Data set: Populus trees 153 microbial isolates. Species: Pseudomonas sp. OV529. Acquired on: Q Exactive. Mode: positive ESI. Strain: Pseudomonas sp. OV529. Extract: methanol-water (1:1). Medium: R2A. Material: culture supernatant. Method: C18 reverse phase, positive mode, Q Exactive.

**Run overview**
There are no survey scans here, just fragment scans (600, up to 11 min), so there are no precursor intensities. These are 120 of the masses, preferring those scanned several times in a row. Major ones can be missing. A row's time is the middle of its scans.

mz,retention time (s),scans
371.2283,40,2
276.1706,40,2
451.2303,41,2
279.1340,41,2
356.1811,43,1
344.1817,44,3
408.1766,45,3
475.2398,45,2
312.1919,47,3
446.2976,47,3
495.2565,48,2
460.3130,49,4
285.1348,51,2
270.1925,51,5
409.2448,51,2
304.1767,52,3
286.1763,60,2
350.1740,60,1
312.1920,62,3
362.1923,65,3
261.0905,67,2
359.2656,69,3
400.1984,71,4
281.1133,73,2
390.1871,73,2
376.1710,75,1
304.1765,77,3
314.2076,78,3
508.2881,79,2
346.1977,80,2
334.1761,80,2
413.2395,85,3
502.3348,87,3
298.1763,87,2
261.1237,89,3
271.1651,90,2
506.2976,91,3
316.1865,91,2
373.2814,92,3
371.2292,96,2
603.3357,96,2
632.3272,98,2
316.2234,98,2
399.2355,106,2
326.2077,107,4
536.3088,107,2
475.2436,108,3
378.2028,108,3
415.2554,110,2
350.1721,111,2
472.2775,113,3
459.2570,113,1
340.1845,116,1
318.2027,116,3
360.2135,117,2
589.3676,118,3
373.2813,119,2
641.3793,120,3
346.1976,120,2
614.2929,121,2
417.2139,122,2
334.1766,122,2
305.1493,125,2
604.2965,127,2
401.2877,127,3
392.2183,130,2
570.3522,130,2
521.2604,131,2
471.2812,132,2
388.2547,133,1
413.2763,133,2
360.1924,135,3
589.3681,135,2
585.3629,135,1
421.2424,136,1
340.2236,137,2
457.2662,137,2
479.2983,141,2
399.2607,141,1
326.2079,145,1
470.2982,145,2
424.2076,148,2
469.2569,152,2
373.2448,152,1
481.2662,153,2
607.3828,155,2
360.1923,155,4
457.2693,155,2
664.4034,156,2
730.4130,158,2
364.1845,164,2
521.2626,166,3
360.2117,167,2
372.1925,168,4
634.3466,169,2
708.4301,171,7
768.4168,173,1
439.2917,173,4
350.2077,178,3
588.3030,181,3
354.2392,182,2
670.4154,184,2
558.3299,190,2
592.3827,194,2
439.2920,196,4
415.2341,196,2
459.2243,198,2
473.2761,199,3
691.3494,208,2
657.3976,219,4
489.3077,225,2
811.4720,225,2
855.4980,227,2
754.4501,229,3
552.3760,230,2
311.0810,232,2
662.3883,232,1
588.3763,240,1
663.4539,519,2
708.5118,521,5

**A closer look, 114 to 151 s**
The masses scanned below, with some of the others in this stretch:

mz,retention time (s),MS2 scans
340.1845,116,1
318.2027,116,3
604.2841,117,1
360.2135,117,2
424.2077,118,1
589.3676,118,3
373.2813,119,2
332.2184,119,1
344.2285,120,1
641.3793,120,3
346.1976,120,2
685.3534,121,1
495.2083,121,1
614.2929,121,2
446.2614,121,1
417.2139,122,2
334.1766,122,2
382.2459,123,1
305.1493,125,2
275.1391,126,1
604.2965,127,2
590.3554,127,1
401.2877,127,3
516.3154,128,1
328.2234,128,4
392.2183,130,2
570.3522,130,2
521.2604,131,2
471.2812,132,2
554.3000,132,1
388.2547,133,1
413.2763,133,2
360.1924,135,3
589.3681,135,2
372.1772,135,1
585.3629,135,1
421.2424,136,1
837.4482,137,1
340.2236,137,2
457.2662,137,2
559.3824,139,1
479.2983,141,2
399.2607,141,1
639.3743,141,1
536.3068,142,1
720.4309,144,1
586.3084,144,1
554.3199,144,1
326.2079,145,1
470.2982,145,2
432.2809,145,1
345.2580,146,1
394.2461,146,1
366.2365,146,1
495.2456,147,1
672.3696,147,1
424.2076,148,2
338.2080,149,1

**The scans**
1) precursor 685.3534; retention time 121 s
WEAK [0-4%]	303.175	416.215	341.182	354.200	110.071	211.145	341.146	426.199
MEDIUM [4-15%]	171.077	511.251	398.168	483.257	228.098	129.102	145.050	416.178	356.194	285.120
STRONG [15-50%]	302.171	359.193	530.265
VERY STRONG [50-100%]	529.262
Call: By mass alone: 171.077 C7H11N2O3+. No formula scored well. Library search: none.

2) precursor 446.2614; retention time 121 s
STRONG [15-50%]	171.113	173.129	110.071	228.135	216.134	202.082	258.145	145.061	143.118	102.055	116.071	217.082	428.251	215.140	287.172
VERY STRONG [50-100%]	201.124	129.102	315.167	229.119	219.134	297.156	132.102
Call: Precursor loses H2O to 428.251. Ion C19H36N5O7+, likely [M+H]+ of C19H35N5O7; structure open. Likely class: Polypeptides. A better scan would help confirm this.

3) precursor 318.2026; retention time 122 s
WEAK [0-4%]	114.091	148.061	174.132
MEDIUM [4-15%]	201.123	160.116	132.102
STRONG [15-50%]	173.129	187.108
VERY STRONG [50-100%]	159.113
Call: Fragments: 201.123 C9H17N2O3+, 187.108 C8H15N2O3+, 173.129 C8H17N2O2+, 159.113 C7H15N2O2+. Ion C14H28N3O5+, likely [M+H]+ of C14H27N3O5; structure open. Likely class: Carboxylic acids and derivatives.
Possible structures for C14H27N3O5 [M+H]+ (probability):
- Ser-Val-Leu, CC(C)CC(NC(=O)C(NC(=O)C(N)CO)C(C)C)C(=O)O: 25%
- Ser-Val-Ile, CCC(C)C(NC(=O)C(NC(=O)C(N)CO)C(C)C)C(=O)O: 12%
- none of these: 63%

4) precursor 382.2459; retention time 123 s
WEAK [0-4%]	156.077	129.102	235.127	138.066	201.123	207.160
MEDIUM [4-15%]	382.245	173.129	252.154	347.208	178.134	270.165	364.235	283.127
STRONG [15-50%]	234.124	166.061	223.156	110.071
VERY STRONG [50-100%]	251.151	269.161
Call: Peaks explained: 269.161 C12H21N4O3+, 251.151 C12H19N4O2+, 234.124 C12H16N3O2+. Tentatively CCC(C)C(N)C(=O)NC(Cc1cnc[nH]1)C(=O)NC(CC(C)C)C(=O)O or a related isomer (C18H31N5O4, [M+H]+). Likely class: Polypeptides.

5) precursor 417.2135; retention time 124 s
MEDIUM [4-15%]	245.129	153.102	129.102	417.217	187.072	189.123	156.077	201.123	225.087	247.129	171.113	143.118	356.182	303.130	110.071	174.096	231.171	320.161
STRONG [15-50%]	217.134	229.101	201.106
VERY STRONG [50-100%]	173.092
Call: Ion C21H29N4O5+, likely [M+H]+ of C21H28N4O5; structure open. A better scan would help confirm this.
Possible structures for C21H28N4O5 [M+H]+ (probability):
- O=C(O)CNC(=O)C1CCCN1C(=O)C(Cc1ccccc1)NC(=O)C1CCCN1: 42%
- none of these: 58%

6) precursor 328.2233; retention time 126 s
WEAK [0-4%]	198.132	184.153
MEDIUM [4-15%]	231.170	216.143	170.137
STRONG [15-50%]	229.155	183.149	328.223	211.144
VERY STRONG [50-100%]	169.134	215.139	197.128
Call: Fragment formulas: 229.155 C11H21N2O3+, 215.139 C10H19N2O3+, 211.144 C11H19N2O2+, 197.128 C10H17N2O2+, 183.149 C10H19N2O+, 169.134 C9H17N2O+. Ion C16H30N3O4+, likely [M+H]+ of C16H29N3O4; structure open.
Possible structures for C16H29N3O4 [M+H]+ (probability):
- Ile-Pro-Val, CCC(C)C(N)C(=O)N1CCCC1C(=O)NC(C(=O)O)C(C)C: 28%
- Leu-Pro-Val, CC(C)CC(N)C(=O)N1CCCC1C(=O)NC(C(=O)O)C(C)C: 14%
- Diprotin B, CC(C)CC(NC(=O)C1CCCN1C(=O)C(N)C(C)C)C(=O)O: 8%
- CCC(C)C(NC(=O)C1CCCN1C(=O)C(N)C(C)C)C(=O)O: 6%
- none of these: 44%

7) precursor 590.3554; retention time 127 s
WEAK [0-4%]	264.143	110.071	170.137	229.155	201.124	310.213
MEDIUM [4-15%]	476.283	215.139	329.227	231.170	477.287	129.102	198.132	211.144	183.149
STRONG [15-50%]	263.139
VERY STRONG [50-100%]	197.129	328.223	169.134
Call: Ion C30H48N5O7+, likely [M+H]+ of C30H47N5O7; structure open.

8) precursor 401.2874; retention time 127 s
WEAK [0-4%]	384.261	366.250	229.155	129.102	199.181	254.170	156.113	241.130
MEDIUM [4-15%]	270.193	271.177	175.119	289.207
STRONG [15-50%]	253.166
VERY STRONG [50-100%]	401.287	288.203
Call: Assigned ions: 384.261 C18H34N5O4+, 288.203 C12H26N5O3+, 271.177 C12H23N4O3+, 270.193 C12H24N5O2+, 253.166 C12H21N4O2+, 175.119 C6H15N4O2+. Ion formula C18H37N6O4+; adduct and structure open. Likely class: Polypeptides.

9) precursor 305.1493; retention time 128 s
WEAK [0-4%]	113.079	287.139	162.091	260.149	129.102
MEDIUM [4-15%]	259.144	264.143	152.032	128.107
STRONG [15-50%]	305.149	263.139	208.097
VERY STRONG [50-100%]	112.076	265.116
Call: Precursor loses C2H2O to 263.139, CH2O2 to 259.144. Assigned ions: 263.139 C14H19N2O3+, 259.144 C15H19N2O2+, 208.097 C11H14NO3+, 112.076 C6H10NO+. Ion C16H21N2O4+, likely [M+H]+ of C16H20N2O4; structure open.
Possible structures for C16H20N2O4 [M+H]+ (probability):
- CC(=O)N1CCCC1C(=O)NC(Cc1ccccc1)C(=O)O: 22%
- none of these: 78%

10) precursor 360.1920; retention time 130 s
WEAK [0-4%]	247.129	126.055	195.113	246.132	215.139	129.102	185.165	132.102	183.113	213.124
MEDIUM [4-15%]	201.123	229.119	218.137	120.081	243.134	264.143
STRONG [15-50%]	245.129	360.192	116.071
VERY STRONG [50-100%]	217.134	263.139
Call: Peaks explained: 263.139 C14H19N2O3+, 245.129 C14H17N2O2+, 217.134 C13H17N2O+, 116.071 C5H10NO2+. [M+H]+ of C19H25N3O4; probably Pro-Phe-Pro, O=C(NC(Cc1ccccc1)C(=O)N1CCCC1C(=O)O)C1CCCN1 or a near isomer. Likely class: Polypeptides.

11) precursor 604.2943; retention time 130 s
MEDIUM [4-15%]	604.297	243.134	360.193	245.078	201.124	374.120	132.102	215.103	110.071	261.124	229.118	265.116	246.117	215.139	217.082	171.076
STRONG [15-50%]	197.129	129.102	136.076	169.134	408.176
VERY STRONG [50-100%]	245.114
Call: By mass alone: 171.076 C7H11N2O3+, 169.134 C9H17N2O+, 136.076 C8H10NO+, 132.102 C6H14NO2+, 110.071 C5H8N3+. Commonly read as 136.076 (tyrosine immonium), though other structures fit. Ranked ion formulas (unconfirmed): C24H42N7O11+ 0.09. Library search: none.

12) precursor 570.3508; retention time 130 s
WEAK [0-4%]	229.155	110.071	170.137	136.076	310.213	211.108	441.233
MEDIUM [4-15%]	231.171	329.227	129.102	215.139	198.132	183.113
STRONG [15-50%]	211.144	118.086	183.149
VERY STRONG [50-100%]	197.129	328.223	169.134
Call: By mass alone: 169.134 C9H17N2O+, 118.086 C5H12NO2+. Ranked ion formulas (unconfirmed): C27H48N5O8+ 0.33. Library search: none.

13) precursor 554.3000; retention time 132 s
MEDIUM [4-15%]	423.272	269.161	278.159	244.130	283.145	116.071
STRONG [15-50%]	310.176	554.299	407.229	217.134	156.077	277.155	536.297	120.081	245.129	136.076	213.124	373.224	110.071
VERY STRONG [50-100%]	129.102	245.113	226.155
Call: By mass alone: 156.077 C6H10N3O2+, 136.076 C8H10NO+, 120.081 C8H10N+, 116.071 C5H10NO2+, 110.071 C5H8N3+. Commonly read as 136.076 (tyrosine immonium), 120.081 (phenylalanine immonium), 110.071 (histidine immonium), though other structures fit. No formula scored well. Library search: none.

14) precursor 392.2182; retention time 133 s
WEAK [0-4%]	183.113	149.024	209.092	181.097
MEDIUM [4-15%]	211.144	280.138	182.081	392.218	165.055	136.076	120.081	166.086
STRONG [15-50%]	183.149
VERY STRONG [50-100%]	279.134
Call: Fragments: 279.134 C14H19N2O4+, 211.144 C11H19N2O2+, 183.149 C10H19N2O+. Tentatively Ile-Pro-Tyr, CCC(C)C(N)C(=O)N1CCCC1C(=O)NC(Cc1ccc(O)cc1)C(=O)O or a related isomer (C20H29N3O5, [M+H]+). Likely class: Carboxylic acids and derivatives.
Possible structures for C20H29N3O5 [M+H]+ (probability):
- Ile-Pro-Tyr, CCC(C)C(N)C(=O)N1CCCC1C(=O)NC(Cc1ccc(O)cc1)C(=O)O: 16%
- Leu-Pro-Tyr, CC(C)CC(N)C(=O)N1CCCC1C(=O)NC(Cc1ccc(O)cc1)C(=O)O: 11%
- none of these: 73%

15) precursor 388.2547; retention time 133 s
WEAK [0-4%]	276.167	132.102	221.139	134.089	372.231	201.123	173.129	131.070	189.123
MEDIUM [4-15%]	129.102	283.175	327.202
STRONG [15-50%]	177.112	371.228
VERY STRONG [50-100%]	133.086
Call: Precursor loses NH3 to 371.228. Fragments: 177.112 C8H17O4+, 133.086 C6H13O3+. [M+NH4]+ of C16H34O9, probably Octaethylene glycol, OCCOCCOCCOCCOCCOCCOCCOCCO. Likely class: Organooxygen compounds.
Possible structures for C16H34O9 [M+NH4]+ (probability):
- Octaethylene glycol, OCCOCCOCCOCCOCCOCCOCCOCCO: 90%
- none of these: 10%

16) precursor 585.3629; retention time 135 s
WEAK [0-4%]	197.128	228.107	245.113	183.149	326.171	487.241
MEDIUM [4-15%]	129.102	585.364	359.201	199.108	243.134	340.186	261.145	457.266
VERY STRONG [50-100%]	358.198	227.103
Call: Peaks explained: 358.198 C16H28N3O6+, 340.186 C16H26N3O5+, 261.145 C11H21N2O5+, 243.134 C11H19N2O4+, 227.103 C10H15N2O4+, 199.108 C9H15N2O3+. Ion formula probably C27H49N6O8+.

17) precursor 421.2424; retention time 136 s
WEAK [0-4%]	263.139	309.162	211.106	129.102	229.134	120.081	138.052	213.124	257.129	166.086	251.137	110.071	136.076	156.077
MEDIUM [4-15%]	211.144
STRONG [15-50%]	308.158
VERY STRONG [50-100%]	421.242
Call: Fragments: 308.158 C13H23N3NaO4+, 211.144 C11H19N2O2+. Ion C19H34N4NaO5+, likely [M+Na]+ of C19H34N4O5; structure open.

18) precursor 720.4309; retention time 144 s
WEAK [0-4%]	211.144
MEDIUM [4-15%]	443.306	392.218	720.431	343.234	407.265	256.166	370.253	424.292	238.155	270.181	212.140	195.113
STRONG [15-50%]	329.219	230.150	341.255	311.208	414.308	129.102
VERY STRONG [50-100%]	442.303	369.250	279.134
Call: Assigned ions: 329.219 C15H29N4O4+, 279.134 C14H19N2O4+. Tentatively CCC(C)C(NC(=O)C(NC(=O)C(CCCCN)NC(=O)C(N)C(C)O)C(C)C)C(=O)N1CCCC1C(=O)NC(Cc1ccc(O)cc1)C(=O)O or a related isomer (C35H57N7O9, [M+H]+).

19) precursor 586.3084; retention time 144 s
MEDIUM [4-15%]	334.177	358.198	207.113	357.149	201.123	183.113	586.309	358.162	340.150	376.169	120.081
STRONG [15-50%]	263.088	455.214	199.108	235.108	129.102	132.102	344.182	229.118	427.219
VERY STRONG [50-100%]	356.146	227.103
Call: Assigned ions: 356.146 C15H22N3O7+, 227.103 C10H15N2O4+. Ion C26H44N5O10+, likely [M+H]+ of C26H43N5O10; structure open.

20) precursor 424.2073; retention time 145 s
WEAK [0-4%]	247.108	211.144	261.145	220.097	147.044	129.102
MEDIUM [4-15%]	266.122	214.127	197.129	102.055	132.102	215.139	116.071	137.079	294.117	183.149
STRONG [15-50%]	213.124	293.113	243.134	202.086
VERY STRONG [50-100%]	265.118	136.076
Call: Peaks explained: 265.118 C13H17N2O4+, 136.076 C8H10NO+. Tentatively Tyr-Leu-Glu, CC(C)CC(NC(=O)C(N)Cc1ccc(O)cc1)C(=O)NC(CCC(=O)O)C(=O)O or a related isomer (C20H29N3O7, [M+H]+).

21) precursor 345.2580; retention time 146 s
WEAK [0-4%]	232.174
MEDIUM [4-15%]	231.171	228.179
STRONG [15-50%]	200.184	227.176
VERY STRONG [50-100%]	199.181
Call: Ion C17H34N3O4+, likely [M+H]+ of C17H33N3O4; structure open. What was isolated is the M+1 isotope of that ion.

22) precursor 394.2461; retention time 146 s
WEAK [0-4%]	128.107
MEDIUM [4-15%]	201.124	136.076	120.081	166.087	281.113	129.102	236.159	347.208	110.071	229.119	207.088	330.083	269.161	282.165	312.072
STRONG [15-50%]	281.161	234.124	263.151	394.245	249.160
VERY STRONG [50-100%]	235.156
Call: By mass alone: 136.076 C8H10NO+, 120.081 C8H10N+, 110.071 C5H8N3+. Ranked ion formulas (unconfirmed): C19H32N5O4+ 0.48. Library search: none.

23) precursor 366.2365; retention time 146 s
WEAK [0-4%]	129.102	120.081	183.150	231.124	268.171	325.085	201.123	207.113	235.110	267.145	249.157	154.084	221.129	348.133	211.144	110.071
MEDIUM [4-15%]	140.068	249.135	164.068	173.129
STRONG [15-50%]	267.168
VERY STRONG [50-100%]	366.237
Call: Ion C17H33N3NaO4+, likely [M+Na]+ of C17H33N3O4; structure open. This ion alone may not settle the call.

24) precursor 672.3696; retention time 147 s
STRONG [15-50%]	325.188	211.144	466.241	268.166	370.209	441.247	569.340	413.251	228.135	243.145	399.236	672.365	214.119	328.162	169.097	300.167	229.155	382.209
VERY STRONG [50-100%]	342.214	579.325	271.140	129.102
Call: Fragment formulas: 579.325 C26H43N8O7+, 569.340 C25H45N8O7+, 441.247 C19H33N6O6+, 271.140 C11H19N4O4+, 268.166 C13H22N3O3+, 211.144 C11H19N2O2+. Ion formula probably C28H50N9O10+.

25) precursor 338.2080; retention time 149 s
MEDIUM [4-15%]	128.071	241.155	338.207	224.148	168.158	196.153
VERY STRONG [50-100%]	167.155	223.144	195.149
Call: Fragment formulas: 241.155 C12H21N2O3+, 223.144 C12H19N2O2+, 195.149 C11H19N2O+, 167.155 C10H19N2+, 128.071 C6H10NO2+. Ion C17H28N3O4+, likely [M+H]+ of C17H27N3O4; structure open. Likely class: Carboxylic acids and derivatives.

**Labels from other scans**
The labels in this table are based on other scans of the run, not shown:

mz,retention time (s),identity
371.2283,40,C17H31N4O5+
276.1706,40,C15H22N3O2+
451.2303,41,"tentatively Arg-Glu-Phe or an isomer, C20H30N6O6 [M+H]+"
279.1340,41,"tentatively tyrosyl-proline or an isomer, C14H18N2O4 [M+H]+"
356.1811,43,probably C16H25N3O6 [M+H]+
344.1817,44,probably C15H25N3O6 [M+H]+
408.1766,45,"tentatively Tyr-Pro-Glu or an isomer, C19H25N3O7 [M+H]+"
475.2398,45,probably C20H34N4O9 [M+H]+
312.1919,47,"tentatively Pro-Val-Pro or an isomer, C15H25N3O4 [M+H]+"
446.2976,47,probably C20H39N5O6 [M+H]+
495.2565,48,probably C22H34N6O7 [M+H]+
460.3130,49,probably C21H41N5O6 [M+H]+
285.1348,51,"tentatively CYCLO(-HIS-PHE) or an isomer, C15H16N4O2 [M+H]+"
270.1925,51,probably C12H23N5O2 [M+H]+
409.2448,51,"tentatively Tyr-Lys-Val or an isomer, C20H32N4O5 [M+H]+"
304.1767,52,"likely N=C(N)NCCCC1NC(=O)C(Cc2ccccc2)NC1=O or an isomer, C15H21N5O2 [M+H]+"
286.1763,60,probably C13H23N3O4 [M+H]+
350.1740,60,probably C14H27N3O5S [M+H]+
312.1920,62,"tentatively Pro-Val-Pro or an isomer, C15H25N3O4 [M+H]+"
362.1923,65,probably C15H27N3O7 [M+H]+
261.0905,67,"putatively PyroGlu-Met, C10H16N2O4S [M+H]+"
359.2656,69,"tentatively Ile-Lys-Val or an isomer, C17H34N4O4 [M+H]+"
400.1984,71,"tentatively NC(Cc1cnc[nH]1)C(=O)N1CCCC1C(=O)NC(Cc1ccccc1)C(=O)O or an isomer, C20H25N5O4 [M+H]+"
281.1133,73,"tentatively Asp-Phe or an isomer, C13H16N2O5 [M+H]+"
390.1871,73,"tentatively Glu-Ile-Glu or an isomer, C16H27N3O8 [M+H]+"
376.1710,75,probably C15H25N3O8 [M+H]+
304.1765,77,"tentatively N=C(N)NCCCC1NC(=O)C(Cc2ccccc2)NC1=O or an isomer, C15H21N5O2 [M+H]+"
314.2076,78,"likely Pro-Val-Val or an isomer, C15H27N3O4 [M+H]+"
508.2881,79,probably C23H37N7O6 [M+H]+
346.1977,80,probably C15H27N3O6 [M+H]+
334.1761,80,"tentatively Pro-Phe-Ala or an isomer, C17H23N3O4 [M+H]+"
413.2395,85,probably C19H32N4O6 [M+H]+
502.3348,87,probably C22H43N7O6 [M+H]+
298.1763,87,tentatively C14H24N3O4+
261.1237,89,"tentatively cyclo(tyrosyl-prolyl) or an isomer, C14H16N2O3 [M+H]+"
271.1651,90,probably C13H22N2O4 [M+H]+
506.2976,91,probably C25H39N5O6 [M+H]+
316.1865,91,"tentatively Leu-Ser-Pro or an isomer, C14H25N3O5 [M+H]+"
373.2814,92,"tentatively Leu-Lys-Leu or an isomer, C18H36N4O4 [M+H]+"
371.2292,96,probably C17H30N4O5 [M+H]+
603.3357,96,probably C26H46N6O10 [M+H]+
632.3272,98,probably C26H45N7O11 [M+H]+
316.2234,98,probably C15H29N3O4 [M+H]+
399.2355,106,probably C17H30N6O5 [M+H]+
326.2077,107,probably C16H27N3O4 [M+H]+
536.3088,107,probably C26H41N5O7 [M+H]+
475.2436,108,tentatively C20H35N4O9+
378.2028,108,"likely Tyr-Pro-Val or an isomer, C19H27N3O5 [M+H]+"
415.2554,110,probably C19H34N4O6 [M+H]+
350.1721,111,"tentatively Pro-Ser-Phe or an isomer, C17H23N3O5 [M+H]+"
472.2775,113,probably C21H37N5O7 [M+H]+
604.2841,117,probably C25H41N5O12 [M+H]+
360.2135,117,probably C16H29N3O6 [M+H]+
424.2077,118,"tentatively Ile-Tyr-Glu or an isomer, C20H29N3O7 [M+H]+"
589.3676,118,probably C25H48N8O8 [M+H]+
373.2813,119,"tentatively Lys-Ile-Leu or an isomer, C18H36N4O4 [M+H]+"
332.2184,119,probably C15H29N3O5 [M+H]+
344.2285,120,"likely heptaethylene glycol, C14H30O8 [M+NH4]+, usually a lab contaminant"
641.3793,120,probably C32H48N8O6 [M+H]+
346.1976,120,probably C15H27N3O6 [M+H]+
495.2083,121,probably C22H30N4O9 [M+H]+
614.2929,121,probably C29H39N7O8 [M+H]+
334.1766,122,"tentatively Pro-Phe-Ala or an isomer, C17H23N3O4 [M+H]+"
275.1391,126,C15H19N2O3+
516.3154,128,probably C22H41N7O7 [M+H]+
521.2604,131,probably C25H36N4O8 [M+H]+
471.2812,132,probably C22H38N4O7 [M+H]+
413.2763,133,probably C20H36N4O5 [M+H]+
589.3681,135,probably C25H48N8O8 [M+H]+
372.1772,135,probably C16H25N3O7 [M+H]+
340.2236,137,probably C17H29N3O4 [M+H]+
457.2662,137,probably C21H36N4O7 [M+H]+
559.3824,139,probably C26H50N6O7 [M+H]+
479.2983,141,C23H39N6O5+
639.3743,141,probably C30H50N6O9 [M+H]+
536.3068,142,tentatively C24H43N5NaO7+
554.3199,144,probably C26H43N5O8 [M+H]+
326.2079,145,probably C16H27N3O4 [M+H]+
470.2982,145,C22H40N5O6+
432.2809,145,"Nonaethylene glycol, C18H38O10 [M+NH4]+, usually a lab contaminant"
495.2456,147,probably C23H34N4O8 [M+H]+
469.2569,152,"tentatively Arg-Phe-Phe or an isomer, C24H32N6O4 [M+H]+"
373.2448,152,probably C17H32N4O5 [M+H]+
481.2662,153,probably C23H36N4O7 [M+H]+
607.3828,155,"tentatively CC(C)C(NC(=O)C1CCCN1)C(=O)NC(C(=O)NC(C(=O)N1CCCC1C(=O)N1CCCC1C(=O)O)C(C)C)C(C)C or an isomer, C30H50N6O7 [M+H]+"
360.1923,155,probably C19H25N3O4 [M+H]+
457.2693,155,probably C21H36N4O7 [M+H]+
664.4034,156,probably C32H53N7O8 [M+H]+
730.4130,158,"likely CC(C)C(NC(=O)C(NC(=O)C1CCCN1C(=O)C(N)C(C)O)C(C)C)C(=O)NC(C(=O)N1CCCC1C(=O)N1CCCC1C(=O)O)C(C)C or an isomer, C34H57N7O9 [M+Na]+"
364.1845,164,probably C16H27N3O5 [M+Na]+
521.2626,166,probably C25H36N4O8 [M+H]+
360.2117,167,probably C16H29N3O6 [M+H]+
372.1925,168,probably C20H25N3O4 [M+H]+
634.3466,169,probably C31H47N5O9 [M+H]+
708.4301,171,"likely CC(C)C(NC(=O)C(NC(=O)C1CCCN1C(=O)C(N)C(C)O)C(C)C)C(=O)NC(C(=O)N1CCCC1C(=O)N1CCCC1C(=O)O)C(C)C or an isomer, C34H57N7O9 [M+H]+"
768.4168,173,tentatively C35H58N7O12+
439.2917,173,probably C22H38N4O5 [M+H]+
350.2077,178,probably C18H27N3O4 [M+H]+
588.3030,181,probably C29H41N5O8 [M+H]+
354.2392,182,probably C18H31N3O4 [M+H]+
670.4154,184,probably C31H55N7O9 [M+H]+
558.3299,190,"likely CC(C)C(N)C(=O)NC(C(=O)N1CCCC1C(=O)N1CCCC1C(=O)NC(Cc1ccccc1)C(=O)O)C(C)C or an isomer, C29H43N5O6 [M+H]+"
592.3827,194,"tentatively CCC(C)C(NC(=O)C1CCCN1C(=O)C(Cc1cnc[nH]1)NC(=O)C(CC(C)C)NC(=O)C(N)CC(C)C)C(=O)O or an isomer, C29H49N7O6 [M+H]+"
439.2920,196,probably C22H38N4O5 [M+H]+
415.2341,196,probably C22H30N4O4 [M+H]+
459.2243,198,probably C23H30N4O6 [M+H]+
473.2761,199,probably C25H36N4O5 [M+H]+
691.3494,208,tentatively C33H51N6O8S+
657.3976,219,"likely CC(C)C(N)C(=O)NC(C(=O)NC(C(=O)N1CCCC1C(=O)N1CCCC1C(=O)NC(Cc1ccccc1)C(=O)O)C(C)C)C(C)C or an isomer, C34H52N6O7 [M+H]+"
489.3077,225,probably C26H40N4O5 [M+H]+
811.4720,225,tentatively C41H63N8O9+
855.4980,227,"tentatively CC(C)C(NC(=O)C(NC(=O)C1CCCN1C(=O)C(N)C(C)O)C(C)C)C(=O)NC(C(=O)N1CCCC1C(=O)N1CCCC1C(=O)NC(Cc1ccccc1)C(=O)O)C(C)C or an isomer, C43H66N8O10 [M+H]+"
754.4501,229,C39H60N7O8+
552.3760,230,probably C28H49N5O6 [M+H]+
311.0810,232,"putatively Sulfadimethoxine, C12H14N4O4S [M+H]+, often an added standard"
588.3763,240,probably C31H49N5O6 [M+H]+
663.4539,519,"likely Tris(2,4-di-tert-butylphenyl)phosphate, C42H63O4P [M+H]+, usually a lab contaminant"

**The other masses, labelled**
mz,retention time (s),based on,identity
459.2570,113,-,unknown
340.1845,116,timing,probably [M+Na]+ of the molecule that gives 318.2027 (C14H27N3O5)
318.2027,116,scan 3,probably C14H27N3O5 [M+H]+
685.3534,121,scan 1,unknown
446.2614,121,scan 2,probably C19H35N5O7 [M+H]+
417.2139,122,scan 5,probably C21H28N4O5 [M+H]+
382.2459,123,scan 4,"tentatively CCC(C)C(N)C(=O)NC(Cc1cnc[nH]1)C(=O)NC(CC(C)C)C(=O)O or an isomer, C18H31N5O4 [M+H]+"
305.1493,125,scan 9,probably C16H20N2O4 [M+H]+
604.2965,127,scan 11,unknown
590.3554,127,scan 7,probably C30H47N5O7 [M+H]+
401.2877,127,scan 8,C18H37N6O4+
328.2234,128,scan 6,probably C16H29N3O4 [M+H]+
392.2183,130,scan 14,"tentatively Ile-Pro-Tyr or an isomer, C20H29N3O5 [M+H]+"
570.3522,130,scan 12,unknown
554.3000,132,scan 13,unknown
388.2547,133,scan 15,"likely Octaethylene glycol, C16H34O9 [M+NH4]+, usually a lab contaminant"
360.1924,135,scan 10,"likely Pro-Phe-Pro or an isomer, C19H25N3O4 [M+H]+"
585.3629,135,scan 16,tentatively C27H49N6O8+
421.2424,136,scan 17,probably C19H34N4O5 [M+Na]+
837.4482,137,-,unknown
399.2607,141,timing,probably [M+H]+ of the molecule that gives 421.2424 (C19H34N4O5)
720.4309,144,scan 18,"tentatively CCC(C)C(NC(=O)C(NC(=O)C(CCCCN)NC(=O)C(N)C(C)O)C(C)C)C(=O)N1CCCC1C(=O)NC(Cc1ccc(O)cc1)C(=O)O or an isomer, C35H57N7O9 [M+H]+"
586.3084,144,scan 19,probably C26H43N5O10 [M+H]+
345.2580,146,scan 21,perhaps an isotope peak of C17H34N3O4+
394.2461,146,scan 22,unknown
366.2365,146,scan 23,probably C17H33N3O4 [M+Na]+
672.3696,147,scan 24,tentatively C28H50N9O10+
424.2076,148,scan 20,"tentatively Tyr-Leu-Glu or an isomer, C20H29N3O7 [M+H]+"
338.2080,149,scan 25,probably C17H27N3O4 [M+H]+
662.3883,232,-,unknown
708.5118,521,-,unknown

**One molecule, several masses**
- At 116 s, 2 masses probably come from one molecule, C14H27N3O5: 318.2027 [M+H]+ and 340.1845 [M+Na]+.
- At 136 s, 2 masses probably come from one molecule, C19H34N4O5: 421.2424 [M+Na]+ and 399.2607 [M+H]+.